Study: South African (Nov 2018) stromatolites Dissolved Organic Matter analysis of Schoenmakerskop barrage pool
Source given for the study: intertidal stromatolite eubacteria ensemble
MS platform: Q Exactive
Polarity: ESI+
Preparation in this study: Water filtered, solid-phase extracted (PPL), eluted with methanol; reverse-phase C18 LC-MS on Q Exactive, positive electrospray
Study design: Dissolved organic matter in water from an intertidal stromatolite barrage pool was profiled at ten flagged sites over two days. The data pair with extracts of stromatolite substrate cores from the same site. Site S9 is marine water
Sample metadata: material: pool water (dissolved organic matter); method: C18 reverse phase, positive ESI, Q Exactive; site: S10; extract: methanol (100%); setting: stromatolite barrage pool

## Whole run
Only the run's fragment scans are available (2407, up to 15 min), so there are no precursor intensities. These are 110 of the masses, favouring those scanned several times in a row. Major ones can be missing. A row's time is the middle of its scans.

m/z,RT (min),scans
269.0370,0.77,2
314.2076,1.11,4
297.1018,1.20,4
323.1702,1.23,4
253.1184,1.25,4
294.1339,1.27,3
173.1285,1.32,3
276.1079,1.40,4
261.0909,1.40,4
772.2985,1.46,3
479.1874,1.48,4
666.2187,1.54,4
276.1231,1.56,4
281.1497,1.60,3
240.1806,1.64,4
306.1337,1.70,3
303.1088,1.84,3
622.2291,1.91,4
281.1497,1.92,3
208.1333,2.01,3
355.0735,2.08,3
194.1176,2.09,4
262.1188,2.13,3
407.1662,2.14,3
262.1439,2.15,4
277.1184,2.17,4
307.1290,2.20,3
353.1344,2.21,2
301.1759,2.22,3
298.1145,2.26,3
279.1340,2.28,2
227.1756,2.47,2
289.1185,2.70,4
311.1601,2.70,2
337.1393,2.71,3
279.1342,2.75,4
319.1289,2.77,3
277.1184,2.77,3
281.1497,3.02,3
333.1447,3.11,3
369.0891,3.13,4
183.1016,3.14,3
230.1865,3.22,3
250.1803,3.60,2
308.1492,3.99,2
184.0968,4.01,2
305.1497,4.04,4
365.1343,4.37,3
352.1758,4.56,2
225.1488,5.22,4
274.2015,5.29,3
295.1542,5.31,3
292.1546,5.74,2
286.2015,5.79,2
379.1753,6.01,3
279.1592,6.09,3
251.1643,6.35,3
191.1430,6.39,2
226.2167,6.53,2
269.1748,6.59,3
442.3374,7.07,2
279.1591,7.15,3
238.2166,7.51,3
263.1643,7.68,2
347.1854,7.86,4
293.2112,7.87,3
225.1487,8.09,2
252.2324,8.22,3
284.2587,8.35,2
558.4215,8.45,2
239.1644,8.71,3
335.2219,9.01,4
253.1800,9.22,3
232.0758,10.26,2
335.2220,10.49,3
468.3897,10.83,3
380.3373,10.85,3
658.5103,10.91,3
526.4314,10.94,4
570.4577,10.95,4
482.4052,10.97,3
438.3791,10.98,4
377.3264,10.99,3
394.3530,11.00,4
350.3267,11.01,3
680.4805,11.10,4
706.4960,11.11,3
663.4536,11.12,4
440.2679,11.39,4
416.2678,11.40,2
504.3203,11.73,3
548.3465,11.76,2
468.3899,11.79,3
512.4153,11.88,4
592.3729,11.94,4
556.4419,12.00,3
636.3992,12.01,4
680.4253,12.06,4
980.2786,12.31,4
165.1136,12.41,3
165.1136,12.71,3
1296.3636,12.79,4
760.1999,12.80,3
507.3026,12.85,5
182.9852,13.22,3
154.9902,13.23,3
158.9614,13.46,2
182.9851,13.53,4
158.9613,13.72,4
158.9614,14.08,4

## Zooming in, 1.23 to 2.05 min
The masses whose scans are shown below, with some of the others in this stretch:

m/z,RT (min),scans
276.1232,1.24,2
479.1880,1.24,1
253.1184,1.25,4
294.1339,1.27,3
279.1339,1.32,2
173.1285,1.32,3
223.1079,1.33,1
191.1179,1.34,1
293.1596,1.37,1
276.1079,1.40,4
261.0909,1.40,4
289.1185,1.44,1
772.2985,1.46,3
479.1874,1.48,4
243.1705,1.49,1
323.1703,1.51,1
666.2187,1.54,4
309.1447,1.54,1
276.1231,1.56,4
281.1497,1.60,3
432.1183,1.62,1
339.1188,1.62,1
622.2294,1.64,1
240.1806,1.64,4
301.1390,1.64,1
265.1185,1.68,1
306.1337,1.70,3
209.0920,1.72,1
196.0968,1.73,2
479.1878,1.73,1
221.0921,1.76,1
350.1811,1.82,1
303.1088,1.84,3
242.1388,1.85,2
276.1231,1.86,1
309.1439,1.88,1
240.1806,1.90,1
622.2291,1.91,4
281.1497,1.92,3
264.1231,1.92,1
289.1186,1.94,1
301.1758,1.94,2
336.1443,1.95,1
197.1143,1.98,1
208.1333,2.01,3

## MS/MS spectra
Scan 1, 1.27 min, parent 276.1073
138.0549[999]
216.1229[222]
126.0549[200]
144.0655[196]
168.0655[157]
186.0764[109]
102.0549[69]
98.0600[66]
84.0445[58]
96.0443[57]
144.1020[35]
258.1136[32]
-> [M+H-H2O]+ of C11H19NO8, probably N-Acetylmuramic Acid, CC(=O)NC1C(O)OC(CO)C(O)C1OC(C)C(=O)O. (p = 0.75). Class: Organooxygen compounds.
Chance of each structure: N-Acetylmuramic Acid, CC(=O)NC1C(O)OC(CO)C(O)C1OC(C)C(=O)O as [M+H-H2O]+: 0.75; CC(O)=NC1C2OCC(O2)C(O)C1OC(C)C(=O)O as [M+H]+: 0.13; none of these: 0.12
Assigned peaks: 186.0764 = C8H12NO4+ loss of C3H6O3; 168.0655 = C8H10NO3+ loss of C3H8O4; 144.0655 = C6H10NO3+ loss of C5H8O4; 138.0549 = C7H8NO2+ loss of C4H10O5; 126.0549 = C6H8NO2+ loss of C5H10O5; 102.0549 = C4H8NO2+ loss of C7H10O5; 98.0600 = C5H8NO+ loss of C6H10O6; 96.0443 = C5H6NO+ loss of C6H12O6; 84.0445 = C4H6NO+ loss of C7H12O6

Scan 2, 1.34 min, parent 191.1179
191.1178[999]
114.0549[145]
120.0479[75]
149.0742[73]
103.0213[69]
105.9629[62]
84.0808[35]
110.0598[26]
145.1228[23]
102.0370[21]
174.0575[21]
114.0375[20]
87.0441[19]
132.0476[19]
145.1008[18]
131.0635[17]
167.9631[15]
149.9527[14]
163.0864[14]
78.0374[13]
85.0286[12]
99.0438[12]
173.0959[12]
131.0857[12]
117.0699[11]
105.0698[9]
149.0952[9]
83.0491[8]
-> Best ion formula, uncertain: C11H15N2O+. This ion alone may not settle the call.

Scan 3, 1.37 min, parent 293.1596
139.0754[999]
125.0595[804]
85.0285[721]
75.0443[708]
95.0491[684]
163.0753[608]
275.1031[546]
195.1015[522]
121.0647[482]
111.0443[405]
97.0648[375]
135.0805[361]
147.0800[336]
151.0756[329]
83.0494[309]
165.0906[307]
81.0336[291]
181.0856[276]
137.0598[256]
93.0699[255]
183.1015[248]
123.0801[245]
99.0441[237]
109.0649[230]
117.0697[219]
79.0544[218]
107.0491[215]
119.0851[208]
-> Tentative formulas, best first: C13H25O7+ 0.86. Top candidate: [M+H]+ of C13H24O7. Under C13H25O7+: peaks explained: 195.1015 C11H15O3+, 183.1015 C10H15O3+, 181.0856 C10H13O3+, 165.0906 C10H13O2+, 163.0753 C10H11O2+, 151.0756 C9H11O2+, 147.0800 C10H11O+, 139.0754 C8H11O2+, 137.0598 C8H9O2+, 135.0805 C9H11O+, 125.0595 C7H9O2+, 123.0801 C8H11O+, 121.0647 C8H9O+, 119.0851 C9H11+, 117.0697 C9H9+, 111.0443 C6H7O2+, 109.0649 C7H9O+, 107.0491 C7H7O+, 99.0441 C5H7O2+, 97.0648 C6H9O+, 95.0491 C6H7O+, 93.0699 C7H9+, 85.0285 C4H5O2+, 83.0494 C5H7O+, 81.0336 C5H5O+, 79.0544 C6H7+, 75.0443 C3H7O2+.

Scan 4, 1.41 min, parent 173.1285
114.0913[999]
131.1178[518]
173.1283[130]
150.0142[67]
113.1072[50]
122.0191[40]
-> Composition C8H17N2O2+; not identified further. (p = 1.00). Class: Carboxylic acids and derivatives.
Assigned peaks: 173.1283 = C8H17N2O2+ (precursor); 131.1178 = C6H15N2O+ loss of C2H2O; 114.0913 = C6H12NO+ loss of C2H5NO; 113.1072 = C6H13N2+ loss of C2H4O2

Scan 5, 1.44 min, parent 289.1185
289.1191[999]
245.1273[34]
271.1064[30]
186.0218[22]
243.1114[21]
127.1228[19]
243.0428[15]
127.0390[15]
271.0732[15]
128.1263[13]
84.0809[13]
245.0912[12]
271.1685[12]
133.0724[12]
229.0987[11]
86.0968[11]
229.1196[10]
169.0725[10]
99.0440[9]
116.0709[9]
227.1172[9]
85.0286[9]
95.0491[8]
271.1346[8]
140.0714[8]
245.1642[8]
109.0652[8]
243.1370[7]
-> C15H17N2O4+; most likely C15H16N2O4 as [M+H]+. No structure assigned.

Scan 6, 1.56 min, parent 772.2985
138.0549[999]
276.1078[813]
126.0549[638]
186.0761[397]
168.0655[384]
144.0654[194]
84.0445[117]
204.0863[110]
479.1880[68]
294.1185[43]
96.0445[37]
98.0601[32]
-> C30H50N3O20+; most likely C30H49N3O20 as [M+H]+. No structure assigned. (p = 0.85). Class: Organooxygen compounds.
Chance of each structure for C30H49N3O20 [M+H]+: CC(=O)NC1C(OC2C(CO)OC(O)C(NC(C)=O)C2OC(C)C(=O)O)OC(CO)C(OC2OC(CO)C(O)C(OC(C)C(=O)O)C2NC(C)=O)C1O: 0.47; CC(=O)NC1C(OC2C(CO)OC(OC3C(CO)OC(O)C(NC(C)=O)C3OC(C)C(=O)O)C(NC(C)=O)C2OC(C)C(=O)O)OC(CO)C(O)C1O (in silico): 0.04; none of these: 0.49
Assigned peaks: 479.1880 = C19H31N2O12+; 294.1185 = C11H20NO8+; 276.1078 = C11H18NO7+; 204.0863 = C8H14NO5+; 186.0761 = C8H12NO4+; 168.0655 = C8H10NO3+; 144.0654 = C6H10NO3+; 138.0549 = C7H8NO2+; 126.0549 = C6H8NO2+; 84.0445 = C4H6NO+

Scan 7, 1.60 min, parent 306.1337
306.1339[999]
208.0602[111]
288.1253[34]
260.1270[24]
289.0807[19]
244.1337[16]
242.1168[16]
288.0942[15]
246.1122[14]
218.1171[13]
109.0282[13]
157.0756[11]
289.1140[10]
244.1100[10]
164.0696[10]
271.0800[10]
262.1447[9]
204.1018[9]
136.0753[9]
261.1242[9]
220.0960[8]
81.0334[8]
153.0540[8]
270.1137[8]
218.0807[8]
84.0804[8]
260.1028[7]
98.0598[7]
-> C16H20NO5+; most likely C16H19NO5 as [M+H]+. No structure assigned. (p = 0.72).
Chance of each structure for C16H19NO5 [M+H]+: CCCCC1(O)CC(=O)OCc2c1cc1n(c2=O)CCC1=O: 0.17; none of these: 0.83
Assigned peaks: 306.1339 = C16H20NO5+ (precursor); 262.1447 = C15H20NO3+ loss of CO2; 246.1122 = C14H16NO3+ loss of C2H4O2; 244.1337 = C15H18NO2+ loss of CH2O3; 242.1168 = C15H16NO2+ loss of CH2O2 + H2O; 220.0960 = C12H14NO3+ loss of C4H6O2; 218.1171 = C13H16NO2+ loss of C3H4O3; 218.0807 = C12H12NO3+ loss of C4H8O2; 208.0602 = C10H10NO4+ loss of C6H10O; 204.1018 = C12H14NO2+ loss of C4H6O3; 153.0540 = C8H9O3+ loss of C8H11NO2; 136.0753 = C8H10NO+ loss of C8H10O4; 109.0282 = C6H5O2+ loss of C10H15NO3; 98.0598 = C5H8NO+; 84.0804 = C5H10N+; 81.0334 = C5H5O+

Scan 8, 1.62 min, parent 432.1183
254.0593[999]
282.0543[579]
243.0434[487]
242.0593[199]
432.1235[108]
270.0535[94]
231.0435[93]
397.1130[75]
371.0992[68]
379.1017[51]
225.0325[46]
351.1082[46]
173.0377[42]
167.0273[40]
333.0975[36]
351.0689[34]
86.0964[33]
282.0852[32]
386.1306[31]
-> Reads as iron adduct ion (FeC16H28N2O8+). (p = 0.56)

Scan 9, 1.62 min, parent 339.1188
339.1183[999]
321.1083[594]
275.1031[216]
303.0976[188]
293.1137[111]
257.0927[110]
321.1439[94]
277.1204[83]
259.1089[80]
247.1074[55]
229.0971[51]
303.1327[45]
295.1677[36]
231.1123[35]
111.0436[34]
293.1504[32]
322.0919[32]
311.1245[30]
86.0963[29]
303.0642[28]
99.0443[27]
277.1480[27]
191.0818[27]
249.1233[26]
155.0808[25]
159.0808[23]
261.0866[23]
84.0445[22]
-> C15H19N2O7+; most likely C15H18N2O7 as [M+H]+. No structure assigned. (p = 0.70).
Assigned peaks: 339.1183 = C15H19N2O7+ (precursor); 322.0919 = C15H16NO7+ loss of NH3; 321.1083 = C15H17N2O6+ loss of H2O; 311.1245 = C14H19N2O6+ loss of CO; 303.0976 = C15H15N2O5+ loss of 2 H2O; 293.1137 = C14H17N2O5+ loss of CH2O2; 275.1031 = C14H15N2O4+ loss of CH2O2 + H2O; 257.0927 = C14H13N2O3+; 249.1233 = C13H17N2O3+ loss of C2H2O4; 247.1074 = C13H15N2O3+ loss of C2H4O4; 231.1123 = C13H15N2O2+ loss of C2H4O5; 229.0971 = C13H13N2O2+ loss of C2H6O5; 191.0818 = C10H11N2O2+ loss of C5H8O5; 155.0808 = C7H11N2O2+ loss of C8H8O5; 111.0436 = C6H7O2+; 99.0443 = C5H7O2+; 86.0963 = C5H12N+

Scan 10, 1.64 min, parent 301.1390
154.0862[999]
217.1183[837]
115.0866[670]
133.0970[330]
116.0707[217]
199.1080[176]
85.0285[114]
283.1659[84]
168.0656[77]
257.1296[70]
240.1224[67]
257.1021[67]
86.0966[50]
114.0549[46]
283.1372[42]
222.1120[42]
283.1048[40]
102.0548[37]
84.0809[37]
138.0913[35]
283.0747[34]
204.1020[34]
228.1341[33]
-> C13H21N2O6+; most likely C13H20N2O6 as [M+H]+. No structure assigned. (p = 0.78).
Assigned peaks: 257.1021 = C12H17O6+ loss of CH4N2; 240.1224 = C12H18NO4+ loss of CH3NO2; 222.1120 = C12H16NO3+ loss of CH5NO3; 217.1183 = C9H17N2O4+ loss of C4H4O2; 199.1080 = C9H15N2O3+ loss of C4H6O3; 168.0656 = C8H10NO3+ loss of C5H11NO3; 154.0862 = C8H12NO2+ loss of C5H9NO4; 133.0970 = C5H13N2O2+ loss of C8H8O4; 116.0707 = C5H10NO2+ loss of C8H11NO4; 115.0866 = C5H11N2O+ loss of C8H10O5; 114.0549 = C5H8NO2+ loss of C8H13NO4; 86.0966 = C5H12N+; 85.0285 = C4H5O2+

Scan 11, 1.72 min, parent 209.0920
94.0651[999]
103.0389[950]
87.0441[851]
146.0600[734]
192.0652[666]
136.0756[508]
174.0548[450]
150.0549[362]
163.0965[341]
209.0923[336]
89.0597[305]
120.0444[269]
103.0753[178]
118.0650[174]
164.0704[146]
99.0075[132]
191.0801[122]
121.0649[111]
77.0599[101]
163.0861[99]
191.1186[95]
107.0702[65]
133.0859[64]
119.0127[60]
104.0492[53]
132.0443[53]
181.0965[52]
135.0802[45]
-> Level 3: C10H12N2O3 | [M+H]+ | Kynurenine or isomer | Nc1ccccc1C(=O)CC(N)C(=O)O. (Organooxygen compounds).
Assigned peaks: 209.0923 = C10H13N2O3+ (precursor); 192.0652 = C10H10NO3+ loss of NH3; 174.0548 = C10H8NO2+ loss of H2O + NH3; 164.0704 = C9H10NO2+ loss of CH3NO; 163.0861 = C9H11N2O+ loss of CH2O2; 150.0549 = C8H8NO2+ loss of C2H5NO; 146.0600 = C9H8NO+ loss of CH5NO2; 136.0756 = C8H10NO+ loss of C2H3NO2; 132.0443 = C8H6NO+ loss of C2H7NO2; 120.0444 = C7H6NO+ loss of C3H7NO2; 118.0650 = C8H8N+ loss of C2H5NO3; 104.0492 = C7H6N+ loss of C3H7NO3; 99.0075 = C4H3O3+ loss of C6H10N2; 94.0651 = C6H8N+ loss of C4H5NO3

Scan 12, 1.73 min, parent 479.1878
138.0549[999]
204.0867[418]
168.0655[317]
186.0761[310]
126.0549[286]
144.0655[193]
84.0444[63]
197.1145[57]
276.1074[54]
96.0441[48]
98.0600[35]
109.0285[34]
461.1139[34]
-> Likely (NAG)(NAM)-None, CC(=O)NC1C(OC2C(CO)OC(O)C(NC(C)=O)C2OC(C)C(=O)O)OC(CO)C(O)C1O or a close isomer (C19H32N2O13, [M+H-H2O]+). (p = 0.82). Class: Organooxygen compounds.
Chance of each structure: (NAG)(NAM)-None, CC(=O)NC1C(OC2C(CO)OC(O)C(NC(C)=O)C2OC(C)C(=O)O)OC(CO)C(O)C1O as [M+H-H2O]+: 0.48; (NAG)(anNAM)-None, CC(=O)NC1C(OC2C3COC(O3)C(NC(C)=O)C2OC(C)C(=O)O)OC(CO)C(O)C1O as [M+H]+: 0.07; beta-MurNAc-(1->4)-GlcpNAc, CC(=O)NC1C(O)OC(CO)C(OC2OC(CO)C(O)C(OC(C)C(=O)O)C2NC(C)=O)C1O as [M+H-H2O]+: 0.07; CC(=O)NC1C(OC(=O)C(C)OC2C(O)C(CO)OC(O)C2NC(C)=O)OC(CO)C(O)C1O as [M+H-H2O]+: 0.03; none of these: 0.35
Assigned peaks: 276.1074 = C11H18NO7+; 204.0867 = C8H14NO5+; 186.0761 = C8H12NO4+; 168.0655 = C8H10NO3+; 144.0655 = C6H10NO3+; 138.0549 = C7H8NO2+; 126.0549 = C6H8NO2+; 96.0441 = C5H6NO+; 84.0444 = C4H6NO+

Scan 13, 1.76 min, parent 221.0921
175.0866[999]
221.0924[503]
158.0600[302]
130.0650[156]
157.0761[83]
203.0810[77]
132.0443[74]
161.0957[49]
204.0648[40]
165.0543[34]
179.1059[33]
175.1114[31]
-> Tentatively Oxindolylalanine, NC(CC1C(=O)Nc2ccccc21)C(=O)O (C11H12N2O3, [M+H]+). (p = 0.63).
Chance of each structure for C11H12N2O3 [M+H]+: Oxindolylalanine, NC(CC1C(=O)Nc2ccccc21)C(=O)O: 0.63; O=C(O)C1CC2c3ccccc3NOC2N1: 0.04; 2-(3-amino-2-oxo-3,4-dihydro-1H-quinolin-4-yl)acetic acid, NC1C(=O)Nc2ccccc2C1CC(=O)O: 0.04; O=C(O)C1CC2(O)c3ccccc3NC2N1: 0.03; none of these: 0.26
Assigned peaks: 221.0924 = C11H13N2O3+ (precursor); 204.0648 = C11H10NO3+ loss of NH3; 203.0810 = C11H11N2O2+ loss of H2O; 175.0866 = C10H11N2O+ loss of CH2O2; 158.0600 = C10H8NO+ loss of CH5NO2; 157.0761 = C10H9N2+ loss of CH2O2 + H2O; 132.0443 = C8H6NO+ loss of C3H7NO2; 130.0650 = C9H8N+ loss of C2H5NO3

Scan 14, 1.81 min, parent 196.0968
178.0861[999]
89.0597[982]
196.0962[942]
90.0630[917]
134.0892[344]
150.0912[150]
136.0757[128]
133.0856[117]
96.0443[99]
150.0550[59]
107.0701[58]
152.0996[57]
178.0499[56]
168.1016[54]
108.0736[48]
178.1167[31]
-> C10H14NO3+; most likely C10H13NO3 as [M+H]+. No structure assigned. (p = 0.87).
Assigned peaks: 196.0962 = C10H14NO3+ (precursor); 178.0861 = C10H12NO2+ loss of H2O; 168.1016 = C9H14NO2+ loss of CO; 150.0912 = C9H12NO+ loss of CH2O2; 150.0550 = C8H8NO2+ loss of C2H6O; 136.0757 = C8H10NO+ loss of C2H4O2; 107.0701 = C4H11O3+ loss of C6H3N; 96.0443 = C5H6NO+ loss of C5H8O2; 89.0597 = C4H9O2+ loss of C6H5NO

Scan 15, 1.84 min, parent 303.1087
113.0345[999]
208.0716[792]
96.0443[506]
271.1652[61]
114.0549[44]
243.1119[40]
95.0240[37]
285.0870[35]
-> Tentative formulas, best first: C14H15N4O4+ 0.66. Top candidate: [M+H]+ of C14H14N4O4. Under C14H15N4O4+: fragments: 208.0716 C9H10N3O3+, 114.0549 C5H8NO2+, 113.0345 C4H5N2O2+, 96.0443 C5H6NO+.

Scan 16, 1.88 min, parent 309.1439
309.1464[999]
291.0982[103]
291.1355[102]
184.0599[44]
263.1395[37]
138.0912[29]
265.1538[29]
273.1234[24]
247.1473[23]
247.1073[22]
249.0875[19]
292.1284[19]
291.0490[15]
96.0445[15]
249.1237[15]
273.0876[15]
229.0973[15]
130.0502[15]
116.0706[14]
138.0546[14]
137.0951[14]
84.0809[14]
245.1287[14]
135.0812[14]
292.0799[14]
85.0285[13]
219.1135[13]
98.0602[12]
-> Mass differences fit 2 H2O to 273.1234, CO2 to 265.1538, C2H4O2 to 249.1237, CH2O2 + H2O to 245.1287. Small ions: 138.0912 C8H12NO+, 138.0546 C7H8NO2+, 130.0502 C5H8NO3+, 116.0706 C5H10NO2+, 98.0602 C5H8NO+, 96.0445 C5H6NO+, 85.0285 C4H5O2+, 84.0809 C5H10N+.

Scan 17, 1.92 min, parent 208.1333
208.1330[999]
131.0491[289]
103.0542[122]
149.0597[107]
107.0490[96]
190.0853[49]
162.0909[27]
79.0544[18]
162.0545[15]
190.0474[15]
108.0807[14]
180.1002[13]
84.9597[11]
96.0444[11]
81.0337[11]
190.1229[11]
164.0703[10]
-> Composition C12H18NO2+; not identified further. (p = 1.00).
Assigned peaks: 208.1330 = C12H18NO2+ (precursor); 162.0909 = C10H12NO+ loss of C2H6O; 149.0597 = C9H9O2+ loss of C3H9N; 131.0491 = C9H7O+; 108.0807 = C7H10N+ loss of C5H8O2; 107.0490 = C7H7O+ loss of C5H11NO; 103.0542 = C8H7+ loss of C4H11NO2; 79.0544 = C6H7+ loss of C6H11NO2

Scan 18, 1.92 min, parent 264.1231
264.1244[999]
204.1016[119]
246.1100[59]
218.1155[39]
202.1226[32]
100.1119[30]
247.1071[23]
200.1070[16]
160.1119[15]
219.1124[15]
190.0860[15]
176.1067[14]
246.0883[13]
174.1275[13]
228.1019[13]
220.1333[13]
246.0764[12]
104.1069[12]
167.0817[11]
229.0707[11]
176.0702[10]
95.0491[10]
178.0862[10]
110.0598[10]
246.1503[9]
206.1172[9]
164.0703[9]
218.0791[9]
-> C14H18NO4+; most likely C14H17NO4 as [M+H]+. No structure assigned. (p = 0.77).
Assigned peaks: 264.1244 = C14H18NO4+ (precursor); 246.0883 = C14H14O4+•; 228.1019 = C14H14NO2+ loss of 2 H2O; 220.1333 = C13H18NO2+ loss of CO2; 206.1172 = C12H16NO2+ loss of C2H2O2; 204.1016 = C12H14NO2+ loss of C2H4O2; 202.1226 = C13H16NO+ loss of CH2O3; 200.1070 = C13H14NO+ loss of CH2O2 + H2O; 190.0860 = C11H12NO2+ loss of C3H6O2; 178.0862 = C10H12NO2+ loss of C4H6O2; 176.1067 = C11H14NO+ loss of C3H4O3; 176.0702 = C10H10NO2+ loss of C4H8O2; 174.1275 = C12H16N+ loss of C2H2O4; 164.0703 = C9H10NO2+ loss of C5H8O2; 160.1119 = C11H14N+ loss of C3H4O4; 110.0598 = C6H8NO+ loss of C8H10O3; 100.1119 = C6H14N+ loss of C8H4O4; 95.0491 = C6H7O+ loss of C8H11NO3

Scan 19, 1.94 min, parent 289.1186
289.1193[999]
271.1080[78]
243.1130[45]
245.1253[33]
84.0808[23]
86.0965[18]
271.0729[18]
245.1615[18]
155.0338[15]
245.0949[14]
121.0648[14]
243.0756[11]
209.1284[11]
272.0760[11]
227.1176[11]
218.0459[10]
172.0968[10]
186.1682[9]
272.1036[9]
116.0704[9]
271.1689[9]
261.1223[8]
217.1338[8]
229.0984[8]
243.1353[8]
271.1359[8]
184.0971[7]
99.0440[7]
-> C15H17N2O4+; most likely C15H16N2O4 as [M+H]+. No structure assigned. (p = 0.70).
Chance of each structure for C15H16N2O4 [M+H]+: Apaziquone, Cn1c(C=CCO)c(CO)c2c1C(=O)C=C(N1CC1)C2=O: 0.24; none of these: 0.76
Assigned peaks: 289.1193 = C15H17N2O4+ (precursor); 271.1080 = C15H15N2O3+ loss of H2O; 243.1130 = C14H15N2O2+ loss of CH2O2; 243.0756 = C13H11N2O3+ loss of C2H6O; 227.1176 = C14H15N2O+ loss of CH2O3; 217.1338 = C13H17N2O+ loss of C2O3; 184.0971 = C9H14NO3+ loss of C6H3NO; 155.0338 = C7H7O4+ loss of C8H10N2; 121.0648 = C8H9O+ loss of C7H8N2O3; 116.0704 = C5H10NO2+ loss of C10H7NO2; 99.0440 = C5H7O2+ loss of C10H10N2O2; 86.0965 = C5H12N+; 84.0808 = C5H10N+

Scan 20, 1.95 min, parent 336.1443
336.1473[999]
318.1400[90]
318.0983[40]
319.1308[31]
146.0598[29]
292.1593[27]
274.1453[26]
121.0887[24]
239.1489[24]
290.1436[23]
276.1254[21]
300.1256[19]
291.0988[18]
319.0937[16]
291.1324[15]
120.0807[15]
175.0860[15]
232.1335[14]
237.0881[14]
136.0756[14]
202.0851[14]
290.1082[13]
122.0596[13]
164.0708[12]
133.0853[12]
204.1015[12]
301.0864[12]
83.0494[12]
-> Mass differences fit C5H8O4 to 204.1015. Small ions: 136.0756 C8H10NO+, 122.0596 C7H8NO+, 120.0807 C8H10N+, 83.0494 C5H7O+. Often a marker: 136.0756 (tyrosine immonium), 120.0807 (phenylalanine immonium); isomers are possible.

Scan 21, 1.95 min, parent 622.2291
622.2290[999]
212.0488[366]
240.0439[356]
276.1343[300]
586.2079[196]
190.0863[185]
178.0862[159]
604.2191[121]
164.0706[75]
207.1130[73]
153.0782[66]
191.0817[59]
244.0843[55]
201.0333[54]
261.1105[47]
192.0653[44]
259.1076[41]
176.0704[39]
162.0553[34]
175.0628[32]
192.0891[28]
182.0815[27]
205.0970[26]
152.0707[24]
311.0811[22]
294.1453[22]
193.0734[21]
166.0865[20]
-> Mass differences fit H2O to 604.2191, 2 H2O to 586.2079. Small ions: 166.0865 C9H12NO2+, 152.0707 C8H10NO2+.

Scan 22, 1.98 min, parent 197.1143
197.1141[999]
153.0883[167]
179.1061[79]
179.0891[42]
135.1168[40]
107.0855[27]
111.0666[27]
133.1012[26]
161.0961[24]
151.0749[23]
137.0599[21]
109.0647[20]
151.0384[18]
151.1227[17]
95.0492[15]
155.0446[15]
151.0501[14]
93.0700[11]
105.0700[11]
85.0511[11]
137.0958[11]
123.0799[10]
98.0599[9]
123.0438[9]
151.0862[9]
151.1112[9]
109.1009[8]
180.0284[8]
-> Best ion formula, uncertain: C7H13N6O+. The call may need more than this one scan.

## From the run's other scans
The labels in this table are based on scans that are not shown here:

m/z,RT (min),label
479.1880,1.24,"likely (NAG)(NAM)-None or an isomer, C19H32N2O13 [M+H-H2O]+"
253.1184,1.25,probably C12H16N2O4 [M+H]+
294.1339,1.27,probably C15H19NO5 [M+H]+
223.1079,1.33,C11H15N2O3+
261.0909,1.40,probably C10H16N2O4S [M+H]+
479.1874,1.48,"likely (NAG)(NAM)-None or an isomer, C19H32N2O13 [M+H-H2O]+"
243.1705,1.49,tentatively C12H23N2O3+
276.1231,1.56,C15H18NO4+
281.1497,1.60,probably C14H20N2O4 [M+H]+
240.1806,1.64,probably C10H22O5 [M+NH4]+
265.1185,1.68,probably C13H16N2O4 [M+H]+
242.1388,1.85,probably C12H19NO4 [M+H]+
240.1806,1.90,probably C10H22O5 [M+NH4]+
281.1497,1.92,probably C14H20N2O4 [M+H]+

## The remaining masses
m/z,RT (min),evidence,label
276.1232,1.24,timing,probably [M+H-H2O]+ of the molecule that gives 294.1339 (C15H19NO5)
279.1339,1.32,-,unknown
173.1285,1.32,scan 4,C8H17N2O2+
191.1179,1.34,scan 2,tentatively C11H15N2O+
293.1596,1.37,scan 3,unknown
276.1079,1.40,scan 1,"likely N-Acetylmuramic Acid, C11H19NO8 [M+H-H2O]+"
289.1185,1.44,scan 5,probably C15H16N2O4 [M+H]+
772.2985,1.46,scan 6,probably C30H49N3O20 [M+H]+
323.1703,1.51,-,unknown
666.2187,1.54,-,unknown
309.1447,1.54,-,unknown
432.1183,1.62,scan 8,probably an iron adduct ion
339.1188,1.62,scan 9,probably C15H18N2O7 [M+H]+
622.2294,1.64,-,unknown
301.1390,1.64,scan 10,probably C13H20N2O6 [M+H]+
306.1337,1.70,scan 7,probably C16H19NO5 [M+H]+
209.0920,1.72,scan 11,"tentatively Kynurenine or an isomer, C10H12N2O3 [M+H]+"
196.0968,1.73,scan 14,probably C10H13NO3 [M+H]+
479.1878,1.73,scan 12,"likely (NAG)(NAM)-None or an isomer, C19H32N2O13 [M+H-H2O]+"
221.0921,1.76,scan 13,"tentatively Oxindolylalanine, C11H12N2O3 [M+H]+"
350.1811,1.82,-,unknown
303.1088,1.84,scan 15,unknown
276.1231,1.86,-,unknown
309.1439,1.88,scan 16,unknown
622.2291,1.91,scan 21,unknown
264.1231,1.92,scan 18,probably C14H17NO4 [M+H]+
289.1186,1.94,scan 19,probably C15H16N2O4 [M+H]+
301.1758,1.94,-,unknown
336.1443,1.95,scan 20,unknown
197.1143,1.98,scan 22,tentatively C7H13N6O+
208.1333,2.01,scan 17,C12H18NO2+

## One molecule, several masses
- At 1.27 min, 2 masses probably come from one molecule, C15H19NO5: 294.1339 [M+H]+ and 276.1232 [M+H-H2O]+.